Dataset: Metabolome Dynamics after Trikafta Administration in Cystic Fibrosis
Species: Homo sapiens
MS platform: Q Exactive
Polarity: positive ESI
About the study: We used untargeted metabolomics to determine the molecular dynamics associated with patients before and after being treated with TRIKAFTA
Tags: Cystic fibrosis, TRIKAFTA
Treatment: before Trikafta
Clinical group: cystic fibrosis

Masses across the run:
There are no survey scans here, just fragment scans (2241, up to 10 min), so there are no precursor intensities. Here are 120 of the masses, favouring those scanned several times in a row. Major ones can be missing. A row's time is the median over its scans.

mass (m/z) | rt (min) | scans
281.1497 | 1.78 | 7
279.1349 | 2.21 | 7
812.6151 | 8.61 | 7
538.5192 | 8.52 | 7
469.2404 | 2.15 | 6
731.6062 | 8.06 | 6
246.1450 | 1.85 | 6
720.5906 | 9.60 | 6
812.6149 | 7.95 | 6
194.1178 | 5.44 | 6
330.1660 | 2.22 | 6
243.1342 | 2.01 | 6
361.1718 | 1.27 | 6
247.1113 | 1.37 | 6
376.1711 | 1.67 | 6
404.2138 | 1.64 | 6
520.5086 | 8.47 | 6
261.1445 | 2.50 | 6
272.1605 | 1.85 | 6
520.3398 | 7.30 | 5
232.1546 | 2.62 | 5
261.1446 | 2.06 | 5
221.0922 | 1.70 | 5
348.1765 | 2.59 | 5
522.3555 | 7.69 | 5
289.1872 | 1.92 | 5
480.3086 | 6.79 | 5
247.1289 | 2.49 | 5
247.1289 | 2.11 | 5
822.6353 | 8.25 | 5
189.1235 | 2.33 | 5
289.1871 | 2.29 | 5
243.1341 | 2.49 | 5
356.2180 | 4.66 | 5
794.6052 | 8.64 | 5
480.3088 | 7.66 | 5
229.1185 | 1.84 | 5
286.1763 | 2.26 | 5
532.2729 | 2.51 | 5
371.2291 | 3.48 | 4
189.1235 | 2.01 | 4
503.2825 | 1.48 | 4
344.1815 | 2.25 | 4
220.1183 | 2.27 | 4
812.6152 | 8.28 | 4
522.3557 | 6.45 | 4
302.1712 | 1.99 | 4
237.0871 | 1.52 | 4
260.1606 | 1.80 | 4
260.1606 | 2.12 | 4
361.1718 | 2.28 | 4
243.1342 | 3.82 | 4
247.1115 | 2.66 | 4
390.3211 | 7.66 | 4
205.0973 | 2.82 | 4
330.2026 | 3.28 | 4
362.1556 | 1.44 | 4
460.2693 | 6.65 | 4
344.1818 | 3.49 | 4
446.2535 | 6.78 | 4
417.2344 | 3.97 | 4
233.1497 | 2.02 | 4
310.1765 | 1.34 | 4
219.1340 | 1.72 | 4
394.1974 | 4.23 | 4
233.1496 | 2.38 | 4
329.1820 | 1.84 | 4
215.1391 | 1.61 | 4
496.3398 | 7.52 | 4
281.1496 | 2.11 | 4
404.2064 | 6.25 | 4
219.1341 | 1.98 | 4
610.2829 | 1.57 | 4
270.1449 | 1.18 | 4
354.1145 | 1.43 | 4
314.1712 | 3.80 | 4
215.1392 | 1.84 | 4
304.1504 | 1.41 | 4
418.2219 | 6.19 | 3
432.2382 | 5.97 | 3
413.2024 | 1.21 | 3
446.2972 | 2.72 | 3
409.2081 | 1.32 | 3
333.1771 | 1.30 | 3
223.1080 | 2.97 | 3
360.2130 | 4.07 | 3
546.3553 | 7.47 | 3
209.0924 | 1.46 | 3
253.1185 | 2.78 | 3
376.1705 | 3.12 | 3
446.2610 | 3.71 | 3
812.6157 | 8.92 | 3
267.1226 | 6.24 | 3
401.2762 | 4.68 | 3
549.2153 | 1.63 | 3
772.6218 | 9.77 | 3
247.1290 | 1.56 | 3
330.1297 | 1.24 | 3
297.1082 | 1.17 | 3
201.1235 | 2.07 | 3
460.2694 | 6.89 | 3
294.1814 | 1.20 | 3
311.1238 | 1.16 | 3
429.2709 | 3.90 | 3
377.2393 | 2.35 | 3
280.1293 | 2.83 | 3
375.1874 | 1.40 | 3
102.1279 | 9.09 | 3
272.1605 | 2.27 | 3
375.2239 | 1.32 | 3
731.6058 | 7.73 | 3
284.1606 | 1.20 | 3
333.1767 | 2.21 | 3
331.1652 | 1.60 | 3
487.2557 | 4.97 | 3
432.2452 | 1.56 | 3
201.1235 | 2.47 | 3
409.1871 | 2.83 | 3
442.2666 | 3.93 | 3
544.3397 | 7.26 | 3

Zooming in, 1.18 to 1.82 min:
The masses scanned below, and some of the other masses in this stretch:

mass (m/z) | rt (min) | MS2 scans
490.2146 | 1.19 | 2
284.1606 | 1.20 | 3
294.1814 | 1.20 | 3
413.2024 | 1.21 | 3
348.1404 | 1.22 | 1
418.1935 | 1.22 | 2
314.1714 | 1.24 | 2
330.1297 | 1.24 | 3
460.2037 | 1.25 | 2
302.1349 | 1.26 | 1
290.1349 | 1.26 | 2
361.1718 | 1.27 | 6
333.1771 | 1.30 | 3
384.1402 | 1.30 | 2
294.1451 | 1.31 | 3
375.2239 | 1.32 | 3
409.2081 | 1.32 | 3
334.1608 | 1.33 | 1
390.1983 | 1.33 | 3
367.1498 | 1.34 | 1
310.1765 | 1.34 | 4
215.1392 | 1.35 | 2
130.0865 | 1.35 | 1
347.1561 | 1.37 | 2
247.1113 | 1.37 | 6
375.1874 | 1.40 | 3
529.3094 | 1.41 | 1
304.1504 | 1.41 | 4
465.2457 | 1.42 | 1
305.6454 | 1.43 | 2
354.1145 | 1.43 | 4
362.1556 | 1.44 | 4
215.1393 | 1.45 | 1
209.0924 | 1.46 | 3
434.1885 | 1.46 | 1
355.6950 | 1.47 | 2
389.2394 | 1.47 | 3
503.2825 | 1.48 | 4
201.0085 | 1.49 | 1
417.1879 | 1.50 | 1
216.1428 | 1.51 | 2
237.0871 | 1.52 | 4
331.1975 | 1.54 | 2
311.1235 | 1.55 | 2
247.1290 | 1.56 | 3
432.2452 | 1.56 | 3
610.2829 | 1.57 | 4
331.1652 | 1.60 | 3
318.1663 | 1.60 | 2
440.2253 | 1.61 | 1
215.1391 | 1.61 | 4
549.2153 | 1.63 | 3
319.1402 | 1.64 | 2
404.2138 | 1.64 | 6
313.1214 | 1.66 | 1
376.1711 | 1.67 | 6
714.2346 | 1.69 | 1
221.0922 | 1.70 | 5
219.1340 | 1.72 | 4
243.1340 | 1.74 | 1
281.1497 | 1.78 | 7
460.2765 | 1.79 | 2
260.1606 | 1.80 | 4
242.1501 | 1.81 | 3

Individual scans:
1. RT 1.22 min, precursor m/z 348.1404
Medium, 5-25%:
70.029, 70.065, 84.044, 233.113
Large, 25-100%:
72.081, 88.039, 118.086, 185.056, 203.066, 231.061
Tentatively Asp-Asp-Val, CC(C)C(NC(=O)C(CC(=O)O)NC(=O)C(N)CC(=O)O)C(=O)O or a related isomer (C13H21N3O8, [M+H]+).
Peaks: 233.113 C9H17N2O5+ | 231.061 C8H11N2O6+ | 203.066 C7H11N2O5+ | 185.056 C7H9N2O4+ | 118.086 C5H12NO2+ | 88.039 C3H6NO2+ | 84.044 C4H6NO+ | 72.081 C4H10N+ | 70.065 C4H8N+ | 70.029 C3H4NO+

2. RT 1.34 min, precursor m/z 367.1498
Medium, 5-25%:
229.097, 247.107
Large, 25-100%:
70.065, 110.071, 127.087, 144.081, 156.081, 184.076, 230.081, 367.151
Tentatively 1-beta-D-Glucopyranosyl-L-tryptophan, NC(Cc1cn(C2OC(CO)C(O)C(O)C2O)c2ccccc12)C(=O)O or a related isomer (C17H22N2O7, [M+H]+). This scan alone may not settle the call.
Peaks: 367.151 C17H23N2O7+ precursor | 247.107 C13H15N2O3+ | 230.081 C13H12NO3+ | 229.097 C13H13N2O2+ | 184.076 C12H10NO+ | 156.081 C11H10N+ | 144.081 C10H10N+ | 127.087 C6H11N2O+ | 70.065 C4H8N+

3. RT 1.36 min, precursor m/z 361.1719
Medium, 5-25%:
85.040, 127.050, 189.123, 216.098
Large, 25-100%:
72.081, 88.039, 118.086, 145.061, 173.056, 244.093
C14H25N4O7+; most likely C14H24N4O7 as [M+H]+. No structure assigned.
Ranked candidates for C14H24N4O7 [M+H]+: CC(NC(=O)CNC(=O)C(N)CC(=O)O)C(=O)NC(C(=O)O)C(C)C (in silico) 19% | other 81%
Peaks: 244.093 C9H14N3O5+ | 216.098 C8H14N3O4+ | 189.123 C8H17N2O3+ | 173.056 C6H9N2O4+ | 145.061 C5H9N2O3+ | 127.050 C5H7N2O2+ | 118.086 C5H12NO2+ | 88.039 C3H6NO2+ | 85.040 C3H5N2O+ | 72.081 C4H10N+

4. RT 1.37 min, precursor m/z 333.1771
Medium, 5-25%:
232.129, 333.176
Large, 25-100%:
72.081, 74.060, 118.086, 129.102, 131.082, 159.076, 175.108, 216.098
C13H25N4O6+; most likely C13H24N4O6 as [M+H]+. No structure assigned.
Ranked candidates for C13H24N4O6 [M+H]+: CC(C)C(NC(=O)CNC(=O)CNC(=O)C(N)C(C)O)C(=O)O (in silico) 23% | other 77%
Peaks: 333.176 C13H25N4O6+ precursor | 232.129 C9H18N3O4+ | 216.098 C8H14N3O4+ | 175.108 C7H15N2O3+ | 159.076 C6H11N2O3+ | 131.082 C5H11N2O2+ | 129.102 C6H13N2O+ | 118.086 C5H12NO2+ | 74.060 C3H8NO+ | 72.081 C4H10N+

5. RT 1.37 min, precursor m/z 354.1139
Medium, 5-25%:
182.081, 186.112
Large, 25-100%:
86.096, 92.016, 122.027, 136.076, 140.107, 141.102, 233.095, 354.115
C12H24N3O5S2+; most likely C12H23N3O5S2 as [M+H]+. No structure assigned. This scan alone may not settle the call.
Ranked candidates for C12H23N3O5S2 [M+H]+: CC(C)CC(NC(=O)C(N)CSSCC(N)C(=O)O)C(=O)O (in silico) 8% | CCC(C)C(NC(=O)C(N)CSSCC(N)C(=O)O)C(=O)O (in silico) 5% | other 87%
Peaks: 354.115 C12H24N3O5S2+ precursor | 233.095 C9H17N2O3S+ | 186.112 C9H16NO3+ | 182.081 C9H12NO3+ | 141.102 C7H13N2O+ | 140.107 C8H14NO+ | 136.076 C8H10NO+ | 122.027 C3H8NO2S+ | 92.016 C2H6NOS+ | 86.096 C5H12N+

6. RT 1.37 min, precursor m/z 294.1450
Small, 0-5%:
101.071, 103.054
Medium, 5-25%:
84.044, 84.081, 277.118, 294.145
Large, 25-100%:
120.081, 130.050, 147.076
Level 2: Phe-Gln | C14H19N3O4 | [M+H]+ | NC(=O)CCC(NC(=O)C(N)Cc1ccccc1)C(=O)O.
Peaks: 294.145 C14H20N3O4+ precursor | 277.118 C14H17N2O4+ | 147.076 C5H11N2O3+ (*NC(CCC(N)=O)C(=O)O) | 130.050 C5H8NO3+ (*C(CCC(N)=O)C(=O)O) | 120.081 C8H10N+ phenylalanine immonium | 101.071 C4H9N2O+ | 84.081 C5H10N+ | 84.044 C4H6NO+

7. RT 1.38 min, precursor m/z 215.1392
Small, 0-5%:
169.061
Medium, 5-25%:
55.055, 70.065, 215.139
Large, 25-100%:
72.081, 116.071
[M+H]+, C10H18N2O3, CC(C)C(N)C(=O)N1CCCC1C(=O)O, Valylproline [level 2].
Peaks: 215.139 C10H19N2O3+ precursor | 116.071 C5H10NO2+ (*N1CCCC1C(=O)O) | 72.081 C4H10N+ valine immonium | 70.065 C4H8N+ pyrrolinium (proline/pyrrolidine immonium) | 55.055 C4H7+

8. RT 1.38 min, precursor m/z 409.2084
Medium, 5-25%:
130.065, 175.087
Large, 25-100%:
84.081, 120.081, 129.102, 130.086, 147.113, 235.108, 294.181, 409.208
Tentatively Asp-Phe-Lys, NCCCCC(NC(=O)C(Cc1ccccc1)NC(=O)C(N)CC(=O)O)C(=O)O or a related isomer (C19H28N4O6, [M+H]+). Class: Polypeptides.
Peaks: 409.208 C19H29N4O6+ precursor | 294.181 C15H24N3O3+ | 235.108 C12H15N2O3+ | 175.087 C10H11N2O+ | 147.113 C6H15N2O2+ | 130.086 C6H12NO2+ | 130.065 C9H8N+ | 129.102 C6H13N2O+ | 120.081 C8H10N+ | 84.081 C5H10N+

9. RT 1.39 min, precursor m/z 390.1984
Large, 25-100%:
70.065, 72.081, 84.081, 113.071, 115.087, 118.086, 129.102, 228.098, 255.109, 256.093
C15H28N5O7+; most likely C15H27N5O7 as [M+H]+. No structure assigned. Class: Carboxylic acids and derivatives.
Ranked candidates for C15H27N5O7 [M+H]+: CC(C)C(NC(=O)C(CCCNC(N)=O)NC(=O)C(N)CC(=O)O)C(=O)O (in silico) 12% | other 88%
Peaks: 256.093 C10H14N3O5+ | 255.109 C10H15N4O4+ | 228.098 C9H14N3O4+ | 129.102 C6H13N2O+ | 118.086 C5H12NO2+ | 115.087 C5H11N2O+ | 113.071 C5H9N2O+ | 84.081 C5H10N+ | 72.081 C4H10N+ | 70.065 C4H8N+

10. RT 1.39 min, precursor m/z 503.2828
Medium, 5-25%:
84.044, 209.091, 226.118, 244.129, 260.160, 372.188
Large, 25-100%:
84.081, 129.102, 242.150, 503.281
C21H39N6O8+; most likely C21H38N6O8 as [M+H]+. No structure assigned. Class: Polypeptides.
Ranked candidates for C21H38N6O8 [M+H]+: CC(C)CC(NC(=O)C(CCC(N)=O)NC(=O)C(CCCCN)NC(=O)C(N)CC(=O)O)C(=O)O (in silico) 12% | other 88%
Peaks: 503.281 C21H39N6O8+ precursor | 372.188 C15H26N5O6+ | 260.160 C11H22N3O4+ | 244.129 C10H18N3O4+ | 242.150 C11H20N3O3+ | 226.118 C10H16N3O3+ | 209.091 C10H13N2O3+ | 129.102 C6H13N2O+ | 84.081 C5H10N+ | 84.044 C4H6NO+

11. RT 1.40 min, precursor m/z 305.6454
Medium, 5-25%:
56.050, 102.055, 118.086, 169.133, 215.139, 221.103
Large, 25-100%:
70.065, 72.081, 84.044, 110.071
Low-mass fragments fit 102.055 C4H8NO2+, 84.044 C4H6NO+, 72.081 C4H10N+, 70.065 C4H8N+, 56.050 C3H6N+. Commonly read as 84.044 (glutamate or glutamine fragment), 70.065 (proline immonium), though other structures fit. Formula: undetermined. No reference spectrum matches.

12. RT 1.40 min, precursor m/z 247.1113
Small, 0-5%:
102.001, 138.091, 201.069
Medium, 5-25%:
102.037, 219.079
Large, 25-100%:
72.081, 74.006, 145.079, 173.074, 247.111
Tentative composition C10H19N2O3S+. Class: Carboxylic acids and derivatives.
Peaks: 247.111 C10H19N2O3S+ precursor | 219.079 C8H15N2O3S+ | 201.069 C8H13N2O2S+ | 173.074 C7H13N2OS+ | 145.079 C6H13N2S+ | 138.091 C8H12NO+ | 102.037 C4H8NS+ | 102.001 C3H4NOS+ | 74.006 C2H4NS+ | 72.081 C4H10N+

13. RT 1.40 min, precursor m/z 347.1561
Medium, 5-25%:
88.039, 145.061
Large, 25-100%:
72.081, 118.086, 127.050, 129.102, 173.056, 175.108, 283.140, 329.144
C13H23N4O7+; most likely C13H22N4O7 as [M+H]+. No structure assigned.
Ranked candidates for C13H22N4O7 [M+H]+: CC(C)C(NC(=O)CNC(=O)C(CC(=O)O)NC(=O)CN)C(=O)O (in silico) 17% | other 83%
Peaks: 329.144 C13H21N4O6+ | 283.140 C12H19N4O4+ | 175.108 C7H15N2O3+ | 173.056 C6H9N2O4+ | 145.061 C5H9N2O3+ | 129.102 C6H13N2O+ | 127.050 C5H7N2O2+ | 118.086 C5H12NO2+ | 88.039 C3H6NO2+ | 72.081 C4H10N+

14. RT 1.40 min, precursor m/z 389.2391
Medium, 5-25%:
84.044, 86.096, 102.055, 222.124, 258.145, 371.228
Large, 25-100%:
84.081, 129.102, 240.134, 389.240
Tentatively Glu-Lys-Leu, CC(C)CC(NC(=O)C(CCCCN)NC(=O)C(N)CCC(=O)O)C(=O)O or a related isomer (C17H32N4O6, [M+H]+).
Ranked candidates for C17H32N4O6 [M+H]+: Glu-Lys-Leu, CC(C)CC(NC(=O)C(CCCCN)NC(=O)C(N)CCC(=O)O)C(=O)O 16% | Glu-Lys-Ile, CCC(C)C(NC(=O)C(CCCCN)NC(=O)C(N)CCC(=O)O)C(=O)O 5% | other 79%
Peaks: 389.240 C17H33N4O6+ precursor | 371.228 C17H31N4O5+ | 258.145 C11H20N3O4+ | 240.134 C11H18N3O3+ | 129.102 C6H13N2O+ | 102.055 C4H8NO2+ | 86.096 C5H12N+ | 84.081 C5H10N+ | 84.044 C4H6NO+

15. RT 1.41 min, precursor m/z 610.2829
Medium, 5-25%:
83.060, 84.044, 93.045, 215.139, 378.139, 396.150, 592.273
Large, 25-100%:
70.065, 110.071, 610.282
C26H40N7O10+; most likely C26H39N7O10 as [M+H]+. No structure assigned.
Ranked candidates for C26H39N7O10 [M+H]+: CC(C)C(NC(=O)C1CCCN1C(=O)C(Cc1cnc[nH]1)NC(=O)C(CCC(=O)O)NC(=O)C(N)CCC(=O)O)C(=O)O (in silico) 20% | other 80%
Peaks: 610.282 C26H40N7O10+ precursor | 592.273 C26H38N7O9+ | 396.150 C16H22N5O7+ | 215.139 C10H19N2O3+ | 110.071 C5H8N3+ | 93.045 C5H5N2+ | 84.044 C4H6NO+ | 83.060 C4H7N2+ | 70.065 C4H8N+

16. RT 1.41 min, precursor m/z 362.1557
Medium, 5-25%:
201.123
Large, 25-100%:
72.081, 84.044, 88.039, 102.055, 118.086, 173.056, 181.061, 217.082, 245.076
C14H24N3O8+; most likely C14H23N3O8 as [M+H]+. No structure assigned.
Ranked candidates for C14H23N3O8 [M+H]+: Glu-Asp-Val, CC(C)C(NC(=O)C(CC(=O)O)NC(=O)C(N)CCC(=O)O)C(=O)O 48% | other 52%
Peaks: 245.076 C9H13N2O6+ | 217.082 C8H13N2O5+ | 201.123 C9H17N2O3+ | 181.061 C8H9N2O3+ | 173.056 C6H9N2O4+ | 118.086 C5H12NO2+ | 102.055 C4H8NO2+ | 88.039 C3H6NO2+ | 84.044 C4H6NO+ | 72.081 C4H10N+

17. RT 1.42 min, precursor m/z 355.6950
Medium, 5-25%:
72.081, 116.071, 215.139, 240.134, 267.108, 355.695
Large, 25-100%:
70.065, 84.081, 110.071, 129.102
Low-mass fragments fit 129.102 C6H13N2O+, 116.071 C5H10NO2+, 110.071 C5H8N3+, 84.081 C5H10N+, 72.081 C4H10N+, 70.065 C4H8N+. Commonly read as 110.071 (histidine immonium), 84.081 (lysine or pipecolate immonium), 70.065 (proline immonium), though other structures fit. Formula: undetermined. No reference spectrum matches.

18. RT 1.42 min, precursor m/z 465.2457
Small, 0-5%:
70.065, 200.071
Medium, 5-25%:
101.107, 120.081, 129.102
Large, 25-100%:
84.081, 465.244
Composition C21H33N6O6+; not identified further.
Peaks: 465.244 C21H33N6O6+ precursor | 129.102 C6H13N2O+ | 120.081 C8H10N+ | 101.107 C5H13N2+ | 84.081 C5H10N+ | 70.065 C4H8N+

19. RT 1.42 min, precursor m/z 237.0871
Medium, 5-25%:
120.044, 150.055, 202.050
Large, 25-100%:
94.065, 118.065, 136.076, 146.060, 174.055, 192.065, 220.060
[M+H]+ of Formylkynurenine (C11H12N2O4); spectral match. NC(CC(=O)c1ccccc1NC=O)C(=O)O.
Peaks: 220.060 C11H10NO4+ | 202.050 C11H8NO3+ | 192.065 C10H10NO3+ | 174.055 C10H8NO2+ | 150.055 C8H8NO2+ (*C(=O)c1ccccc1NC=O) | 146.060 C9H8NO+ | 136.076 C8H10NO+ | 120.044 C7H6NO+ (*c1ccccc1NC=O) | 118.065 C8H8N+ | 94.065 C6H8N+

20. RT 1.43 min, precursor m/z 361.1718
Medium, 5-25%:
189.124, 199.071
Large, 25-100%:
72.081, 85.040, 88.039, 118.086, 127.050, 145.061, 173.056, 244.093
C14H25N4O7+; most likely C14H24N4O7 as [M+H]+. No structure assigned. Class: Polypeptides.
Ranked candidates for C14H24N4O7 [M+H]+: CC(NC(=O)CNC(=O)C(N)CC(=O)O)C(=O)NC(C(=O)O)C(C)C (in silico) 19% | other 81%
Peaks: 244.093 C9H14N3O5+ | 199.071 C8H11N2O4+ | 189.124 C8H17N2O3+ | 173.056 C6H9N2O4+ | 145.061 C5H9N2O3+ | 127.050 C5H7N2O2+ | 118.086 C5H12NO2+ | 88.039 C3H6NO2+ | 85.040 C3H5N2O+ | 72.081 C4H10N+

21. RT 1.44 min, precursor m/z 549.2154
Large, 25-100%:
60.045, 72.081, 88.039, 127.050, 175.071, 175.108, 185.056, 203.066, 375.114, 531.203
C20H33N6O12+; most likely C20H32N6O12 as [M+H]+. No structure assigned.
Ranked candidates for C20H32N6O12 [M+H]+: CC(C)C(NC(=O)CNC(=O)C(CC(=O)O)NC(=O)CNC(=O)C(CO)NC(=O)C(N)CC(=O)O)C(=O)O (in silico) 16% | other 84%
Peaks: 531.203 C20H31N6O11+ | 375.114 C13H19N4O9+ | 203.066 C7H11N2O5+ | 185.056 C7H9N2O4+ | 175.108 C7H15N2O3+ | 175.071 C6H11N2O4+ | 127.050 C5H7N2O2+ | 88.039 C3H6NO2+ | 72.081 C4H10N+ | 60.045 C2H6NO+

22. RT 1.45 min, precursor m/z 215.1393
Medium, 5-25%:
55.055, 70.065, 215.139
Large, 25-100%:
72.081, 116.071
[M+H]+ of C10H18N2O3; probably Valylproline, CC(C)C(N)C(=O)N1CCCC1C(=O)O or a near isomer.
Peaks: 215.139 C10H19N2O3+ precursor | 116.071 C5H10NO2+ | 72.081 C4H10N+ | 70.065 C4H8N+ | 55.055 C4H7+

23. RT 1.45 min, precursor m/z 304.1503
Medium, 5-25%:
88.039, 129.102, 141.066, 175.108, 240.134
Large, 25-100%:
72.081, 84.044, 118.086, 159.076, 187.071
C12H22N3O6+; most likely C12H21N3O6 as [M+H]+. No structure assigned.
Ranked candidates for C12H21N3O6 [M+H]+: Asp-Ala-Val, CC(NC(=O)C(N)CC(=O)O)C(=O)NC(C(=O)O)C(C)C 26% | other 74%
Peaks: 240.134 C11H18N3O3+ | 187.071 C7H11N2O4+ | 175.108 C7H15N2O3+ | 159.076 C6H11N2O3+ | 141.066 C6H9N2O2+ | 129.102 C6H13N2O+ | 118.086 C5H12NO2+ | 88.039 C3H6NO2+ | 84.044 C4H6NO+ | 72.081 C4H10N+

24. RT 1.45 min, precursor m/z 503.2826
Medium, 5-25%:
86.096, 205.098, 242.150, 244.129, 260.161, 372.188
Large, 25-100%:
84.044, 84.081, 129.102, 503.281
C21H39N6O8+; most likely C21H38N6O8 as [M+H]+. No structure assigned.
Ranked candidates for C21H38N6O8 [M+H]+: CC(C)CC(NC(=O)C(CCC(N)=O)NC(=O)C(CCCCN)NC(=O)C(N)CC(=O)O)C(=O)O (in silico) 12% | other 88%
Peaks: 503.281 C21H39N6O8+ precursor | 372.188 C15H26N5O6+ | 260.161 C11H22N3O4+ | 244.129 C10H18N3O4+ | 242.150 C11H20N3O3+ | 205.098 C11H13N2O2+ | 129.102 C6H13N2O+ | 86.096 C5H12N+ | 84.081 C5H10N+ | 84.044 C4H6NO+

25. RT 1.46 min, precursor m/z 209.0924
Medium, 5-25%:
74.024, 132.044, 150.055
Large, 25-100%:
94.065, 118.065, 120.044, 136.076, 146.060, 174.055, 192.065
Level 2: Kynurenine | C10H12N2O3 | [M+H]+ | Nc1ccccc1C(=O)CC(N)C(=O)O.
Peaks: 192.065 C10H10NO3+ | 174.055 C10H8NO2+ | 150.055 C8H8NO2+ | 146.060 C9H8NO+ | 136.076 C8H10NO+ (*CC(=O)c1ccccc1N) | 132.044 C8H6NO+ | 120.044 C7H6NO+ (*C(=O)c1ccccc1N) | 118.065 C8H8N+ | 94.065 C6H8N+ (*c1ccccc1N) | 74.024 C2H4NO2+

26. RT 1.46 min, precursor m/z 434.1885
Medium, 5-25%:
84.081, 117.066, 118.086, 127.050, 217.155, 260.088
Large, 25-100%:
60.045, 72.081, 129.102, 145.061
C16H28N5O9+; most likely C16H27N5O9 as [M+H]+. No structure assigned.
Ranked candidates for C16H27N5O9 [M+H]+: CC(C)C(NC(=O)CNC(=O)C(CC(=O)O)NC(=O)CNC(=O)C(N)CO)C(=O)O (in silico) 21% | other 79%
Peaks: 260.088 C9H14N3O6+ | 217.155 C10H21N2O3+ | 145.061 C5H9N2O3+ | 129.102 C6H13N2O+ | 127.050 C5H7N2O2+ | 118.086 C5H12NO2+ | 117.066 C4H9N2O2+ | 84.081 C5H10N+ | 72.081 C4H10N+ | 60.045 C2H6NO+

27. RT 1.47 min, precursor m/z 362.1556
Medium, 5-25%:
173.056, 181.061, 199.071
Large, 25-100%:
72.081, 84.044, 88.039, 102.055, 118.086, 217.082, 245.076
C14H24N3O8+; most likely C14H23N3O8 as [M+H]+. No structure assigned.
Ranked candidates for C14H23N3O8 [M+H]+: Glu-Asp-Val, CC(C)C(NC(=O)C(CC(=O)O)NC(=O)C(N)CCC(=O)O)C(=O)O 48% | other 52%
Peaks: 245.076 C9H13N2O6+ | 217.082 C8H13N2O5+ | 199.071 C8H11N2O4+ | 181.061 C8H9N2O3+ | 173.056 C6H9N2O4+ | 118.086 C5H12NO2+ | 102.055 C4H8NO2+ | 88.039 C3H6NO2+ | 84.044 C4H6NO+ | 72.081 C4H10N+

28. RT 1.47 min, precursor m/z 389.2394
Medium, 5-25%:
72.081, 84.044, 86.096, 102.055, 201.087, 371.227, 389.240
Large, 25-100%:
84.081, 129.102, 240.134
C17H33N4O6+; most likely C17H32N4O6 as [M+H]+. No structure assigned. Class: Polypeptides.
Ranked candidates for C17H32N4O6 [M+H]+: Glu-Lys-Leu, CC(C)CC(NC(=O)C(CCCCN)NC(=O)C(N)CCC(=O)O)C(=O)O 15% | Glu-Lys-Ile, CCC(C)C(NC(=O)C(CCCCN)NC(=O)C(N)CCC(=O)O)C(=O)O 5% | other 80%
Peaks: 389.240 C17H33N4O6+ precursor | 240.134 C11H18N3O3+ | 201.087 C8H13N2O4+ | 129.102 C6H13N2O+ | 102.055 C4H8NO2+ | 86.096 C5H12N+ | 84.081 C5H10N+ | 84.044 C4H6NO+ | 72.081 C4H10N+

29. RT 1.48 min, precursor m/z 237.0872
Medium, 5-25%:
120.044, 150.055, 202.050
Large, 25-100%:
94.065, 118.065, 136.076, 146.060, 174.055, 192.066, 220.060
[M+H]+ of Formylkynurenine (C11H12N2O4); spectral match. NC(CC(=O)c1ccccc1NC=O)C(=O)O.
Peaks: 220.060 C11H10NO4+ | 202.050 C11H8NO3+ | 192.066 C10H10NO3+ | 174.055 C10H8NO2+ | 150.055 C8H8NO2+ (*C(=O)c1ccccc1NC=O) | 146.060 C9H8NO+ | 136.076 C8H10NO+ | 120.044 C7H6NO+ (*c1ccccc1NC=O) | 118.065 C8H8N+ | 94.065 C6H8N+

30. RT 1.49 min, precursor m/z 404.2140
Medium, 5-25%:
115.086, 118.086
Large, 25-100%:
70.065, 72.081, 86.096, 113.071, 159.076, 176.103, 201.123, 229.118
C16H30N5O7+; most likely C16H29N5O7 as [M+H]+. No structure assigned.
Ranked candidates for C16H29N5O7 [M+H]+: CCC(C)C(NC(=O)C(N)CC(=O)O)C(=O)NC(CCCNC(N)=O)C(=O)O (in silico) 11% | CC(C)CC(NC(=O)C(N)CC(=O)O)C(=O)NC(CCCNC(N)=O)C(=O)O (in silico) 3% | other 86%
Peaks: 229.118 C10H17N2O4+ | 201.123 C9H17N2O3+ | 176.103 C6H14N3O3+ | 159.076 C6H11N2O3+ | 118.086 C5H12NO2+ | 115.086 C5H11N2O+ | 113.071 C5H9N2O+ | 86.096 C5H12N+ | 72.081 C4H10N+ | 70.065 C4H8N+

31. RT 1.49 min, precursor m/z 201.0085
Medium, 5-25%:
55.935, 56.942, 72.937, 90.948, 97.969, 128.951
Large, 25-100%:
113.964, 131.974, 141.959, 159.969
Likely inorganic or metal-containing ion.

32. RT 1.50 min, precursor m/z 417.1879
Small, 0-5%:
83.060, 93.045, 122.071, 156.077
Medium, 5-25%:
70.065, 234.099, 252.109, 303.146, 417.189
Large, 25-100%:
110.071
C19H25N6O5+; most likely C19H24N6O5 as [M+H]+. No structure assigned.
Ranked candidates for C19H24N6O5 [M+H]+: NCC(=O)NCC(=O)NC(Cc1cnc[nH]1)C(=O)NC(Cc1ccccc1)C(=O)O (in silico) 13% | NC(Cc1cnc[nH]1)C(=O)NCC(=O)NCC(=O)NC(Cc1ccccc1)C(=O)O (in silico) 5% | other 82%
Peaks: 417.189 C19H25N6O5+ precursor | 252.109 C10H14N5O3+ | 234.099 C10H12N5O2+ | 110.071 C5H8N3+ | 93.045 C5H5N2+ | 83.060 C4H7N2+ | 70.065 C4H8N+

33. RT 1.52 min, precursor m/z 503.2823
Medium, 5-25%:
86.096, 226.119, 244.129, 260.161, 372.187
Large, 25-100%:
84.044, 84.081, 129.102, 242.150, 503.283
C21H39N6O8+; most likely C21H38N6O8 as [M+H]+. No structure assigned. Class: Polypeptides.
Ranked candidates for C21H38N6O8 [M+H]+: CC(C)CC(NC(=O)C(CCC(N)=O)NC(=O)C(CCCCN)NC(=O)C(N)CC(=O)O)C(=O)O (in silico) 12% | other 88%
Peaks: 503.283 C21H39N6O8+ precursor | 372.187 C15H26N5O6+ | 260.161 C11H22N3O4+ | 244.129 C10H18N3O4+ | 242.150 C11H20N3O3+ | 226.119 C10H16N3O3+ | 129.102 C6H13N2O+ | 86.096 C5H12N+ | 84.081 C5H10N+ | 84.044 C4H6NO+

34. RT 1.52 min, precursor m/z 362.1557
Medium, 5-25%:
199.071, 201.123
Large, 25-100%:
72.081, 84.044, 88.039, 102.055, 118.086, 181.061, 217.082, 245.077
C14H24N3O8+; most likely C14H23N3O8 as [M+H]+. No structure assigned.
Ranked candidates for C14H23N3O8 [M+H]+: Glu-Asp-Val, CC(C)C(NC(=O)C(CC(=O)O)NC(=O)C(N)CCC(=O)O)C(=O)O 48% | other 52%
Peaks: 245.077 C9H13N2O6+ | 217.082 C8H13N2O5+ | 201.123 C9H17N2O3+ | 199.071 C8H11N2O4+ | 181.061 C8H9N2O3+ | 118.086 C5H12NO2+ | 102.055 C4H8NO2+ | 88.039 C3H6NO2+ | 84.044 C4H6NO+ | 72.081 C4H10N+

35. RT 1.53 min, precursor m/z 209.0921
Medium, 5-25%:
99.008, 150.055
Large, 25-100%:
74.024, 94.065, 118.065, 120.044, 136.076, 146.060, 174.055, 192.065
C10H12N2O3, seen as [M+H]+. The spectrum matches Kynurenine, Nc1ccccc1C(=O)CC(N)C(=O)O (MSI level 2).
Peaks: 192.065 C10H10NO3+ | 174.055 C10H8NO2+ | 150.055 C8H8NO2+ | 146.060 C9H8NO+ | 136.076 C8H10NO+ (*CC(=O)c1ccccc1N) | 120.044 C7H6NO+ (*C(=O)c1ccccc1N) | 118.065 C8H8N+ | 99.008 C4H3O3+ | 94.065 C6H8N+ (*c1ccccc1N) | 74.024 C2H4NO2+

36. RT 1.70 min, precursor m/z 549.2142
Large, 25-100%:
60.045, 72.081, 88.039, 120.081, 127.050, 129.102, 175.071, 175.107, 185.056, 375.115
C20H33N6O12+; most likely C20H32N6O12 as [M+H]+. No structure assigned. Class: Polypeptides.
Ranked candidates for C20H32N6O12 [M+H]+: CC(C)C(NC(=O)CNC(=O)C(CC(=O)O)NC(=O)CNC(=O)C(CO)NC(=O)C(N)CC(=O)O)C(=O)O (in silico) 6% | CC(C)C(NC(=O)CNC(=O)C(CC(=O)O)NC(=O)CNC(=O)C(CC(=O)O)NC(=O)C(N)CO)C(=O)O (in silico) 4% | other 90%
Peaks: 375.115 C13H19N4O9+ | 185.056 C7H9N2O4+ | 175.107 C7H15N2O3+ | 175.071 C6H11N2O4+ | 129.102 C6H13N2O+ | 127.050 C5H7N2O2+ | 120.081 C8H10N+ | 88.039 C3H6NO2+ | 72.081 C4H10N+ | 60.045 C2H6NO+

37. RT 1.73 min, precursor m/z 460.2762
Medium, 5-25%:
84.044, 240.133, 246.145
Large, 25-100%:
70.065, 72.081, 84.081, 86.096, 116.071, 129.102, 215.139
C20H38N5O7+; most likely C20H37N5O7 as [M+H]+. No structure assigned.
Peaks: 246.145 C10H20N3O4+ | 240.133 C11H18N3O3+ | 215.139 C10H19N2O3+ | 129.102 C6H13N2O+ | 116.071 C5H10NO2+ | 86.096 C5H12N+ | 84.081 C5H10N+ | 84.044 C4H6NO+ | 72.081 C4H10N+ | 70.065 C4H8N+

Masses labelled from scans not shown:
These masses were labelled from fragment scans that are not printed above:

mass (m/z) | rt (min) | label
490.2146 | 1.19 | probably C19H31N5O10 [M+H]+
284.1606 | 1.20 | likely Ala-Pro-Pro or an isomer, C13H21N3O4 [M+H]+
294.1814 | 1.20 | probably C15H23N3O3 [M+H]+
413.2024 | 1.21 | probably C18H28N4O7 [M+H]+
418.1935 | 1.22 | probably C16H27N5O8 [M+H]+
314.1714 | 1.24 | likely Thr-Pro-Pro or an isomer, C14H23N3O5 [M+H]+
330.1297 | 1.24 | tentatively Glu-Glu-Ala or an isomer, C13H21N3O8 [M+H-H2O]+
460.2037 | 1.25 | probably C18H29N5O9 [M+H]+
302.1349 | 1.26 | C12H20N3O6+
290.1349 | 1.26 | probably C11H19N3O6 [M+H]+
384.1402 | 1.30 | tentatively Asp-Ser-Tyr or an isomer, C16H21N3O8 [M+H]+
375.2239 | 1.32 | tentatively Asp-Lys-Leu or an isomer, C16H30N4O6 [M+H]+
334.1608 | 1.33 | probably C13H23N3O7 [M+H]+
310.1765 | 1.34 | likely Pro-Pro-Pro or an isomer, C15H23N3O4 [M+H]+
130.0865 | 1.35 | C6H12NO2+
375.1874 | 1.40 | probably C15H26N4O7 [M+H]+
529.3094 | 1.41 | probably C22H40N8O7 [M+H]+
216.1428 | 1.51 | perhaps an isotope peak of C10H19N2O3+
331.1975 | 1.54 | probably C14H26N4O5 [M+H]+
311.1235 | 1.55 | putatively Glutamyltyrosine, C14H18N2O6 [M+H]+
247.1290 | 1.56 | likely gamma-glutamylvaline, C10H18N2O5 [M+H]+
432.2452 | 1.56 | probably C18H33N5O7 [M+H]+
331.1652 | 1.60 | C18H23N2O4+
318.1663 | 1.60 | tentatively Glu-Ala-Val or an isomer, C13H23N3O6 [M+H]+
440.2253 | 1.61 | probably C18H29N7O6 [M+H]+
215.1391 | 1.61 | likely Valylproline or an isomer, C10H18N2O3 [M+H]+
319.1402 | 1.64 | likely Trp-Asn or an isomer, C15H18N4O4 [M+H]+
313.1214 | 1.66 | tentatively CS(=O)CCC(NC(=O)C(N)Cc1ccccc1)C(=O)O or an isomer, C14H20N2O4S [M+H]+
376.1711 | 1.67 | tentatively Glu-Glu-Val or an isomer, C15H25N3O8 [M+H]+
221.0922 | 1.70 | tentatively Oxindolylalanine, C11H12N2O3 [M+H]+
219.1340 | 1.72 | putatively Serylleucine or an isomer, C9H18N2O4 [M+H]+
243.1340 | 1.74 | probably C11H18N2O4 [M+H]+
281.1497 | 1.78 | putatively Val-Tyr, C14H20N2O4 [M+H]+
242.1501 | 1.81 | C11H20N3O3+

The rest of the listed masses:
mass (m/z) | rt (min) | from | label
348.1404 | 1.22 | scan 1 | tentatively Asp-Asp-Val or an isomer, C13H21N3O8 [M+H]+
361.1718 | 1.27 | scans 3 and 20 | probably C14H24N4O7 [M+H]+
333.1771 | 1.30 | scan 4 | probably C13H24N4O6 [M+H]+
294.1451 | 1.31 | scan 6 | putatively Phe-Gln, C14H19N3O4 [M+H]+
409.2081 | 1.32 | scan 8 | tentatively Asp-Phe-Lys or an isomer, C19H28N4O6 [M+H]+
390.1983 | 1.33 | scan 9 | probably C15H27N5O7 [M+H]+
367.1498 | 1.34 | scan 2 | tentatively 1-beta-D-Glucopyranosyl-L-tryptophan or an isomer, C17H22N2O7 [M+H]+
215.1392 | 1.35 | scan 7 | putatively Valylproline, C10H18N2O3 [M+H]+
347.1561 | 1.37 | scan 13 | probably C13H22N4O7 [M+H]+
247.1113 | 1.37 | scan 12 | tentatively C10H19N2O3S+
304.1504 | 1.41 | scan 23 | probably C12H21N3O6 [M+H]+
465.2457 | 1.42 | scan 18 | C21H33N6O6+
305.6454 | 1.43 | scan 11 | unlabelled
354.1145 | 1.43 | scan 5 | probably C12H23N3O5S2 [M+H]+
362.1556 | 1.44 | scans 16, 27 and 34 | probably C14H23N3O8 [M+H]+
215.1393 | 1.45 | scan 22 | likely Valylproline or an isomer, C10H18N2O3 [M+H]+
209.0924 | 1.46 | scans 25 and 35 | putatively Kynurenine, C10H12N2O3 [M+H]+
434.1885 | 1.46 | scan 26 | probably C16H27N5O9 [M+H]+
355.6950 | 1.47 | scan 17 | unlabelled
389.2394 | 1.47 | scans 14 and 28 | tentatively Glu-Lys-Leu or an isomer, C17H32N4O6 [M+H]+
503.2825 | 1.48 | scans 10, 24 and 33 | probably C21H38N6O8 [M+H]+
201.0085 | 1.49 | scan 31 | probably an inorganic or metal-containing ion
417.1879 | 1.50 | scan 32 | probably C19H24N6O5 [M+H]+
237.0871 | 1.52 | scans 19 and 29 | putatively Formylkynurenine, C11H12N2O4 [M+H]+
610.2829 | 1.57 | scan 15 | probably C26H39N7O10 [M+H]+
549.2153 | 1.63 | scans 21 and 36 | probably C20H32N6O12 [M+H]+
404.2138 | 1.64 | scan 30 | probably C16H29N5O7 [M+H]+
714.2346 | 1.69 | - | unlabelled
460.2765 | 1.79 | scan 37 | probably C20H37N5O7 [M+H]+
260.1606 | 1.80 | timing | probably [M+NH4]+ of the molecule that gives 243.1340 (C11H18N2O4)

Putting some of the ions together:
- At 1.74 min, 2 masses probably come from one molecule, C11H18N2O4: 243.1340 [M+H]+ and 260.1606 [M+NH4]+.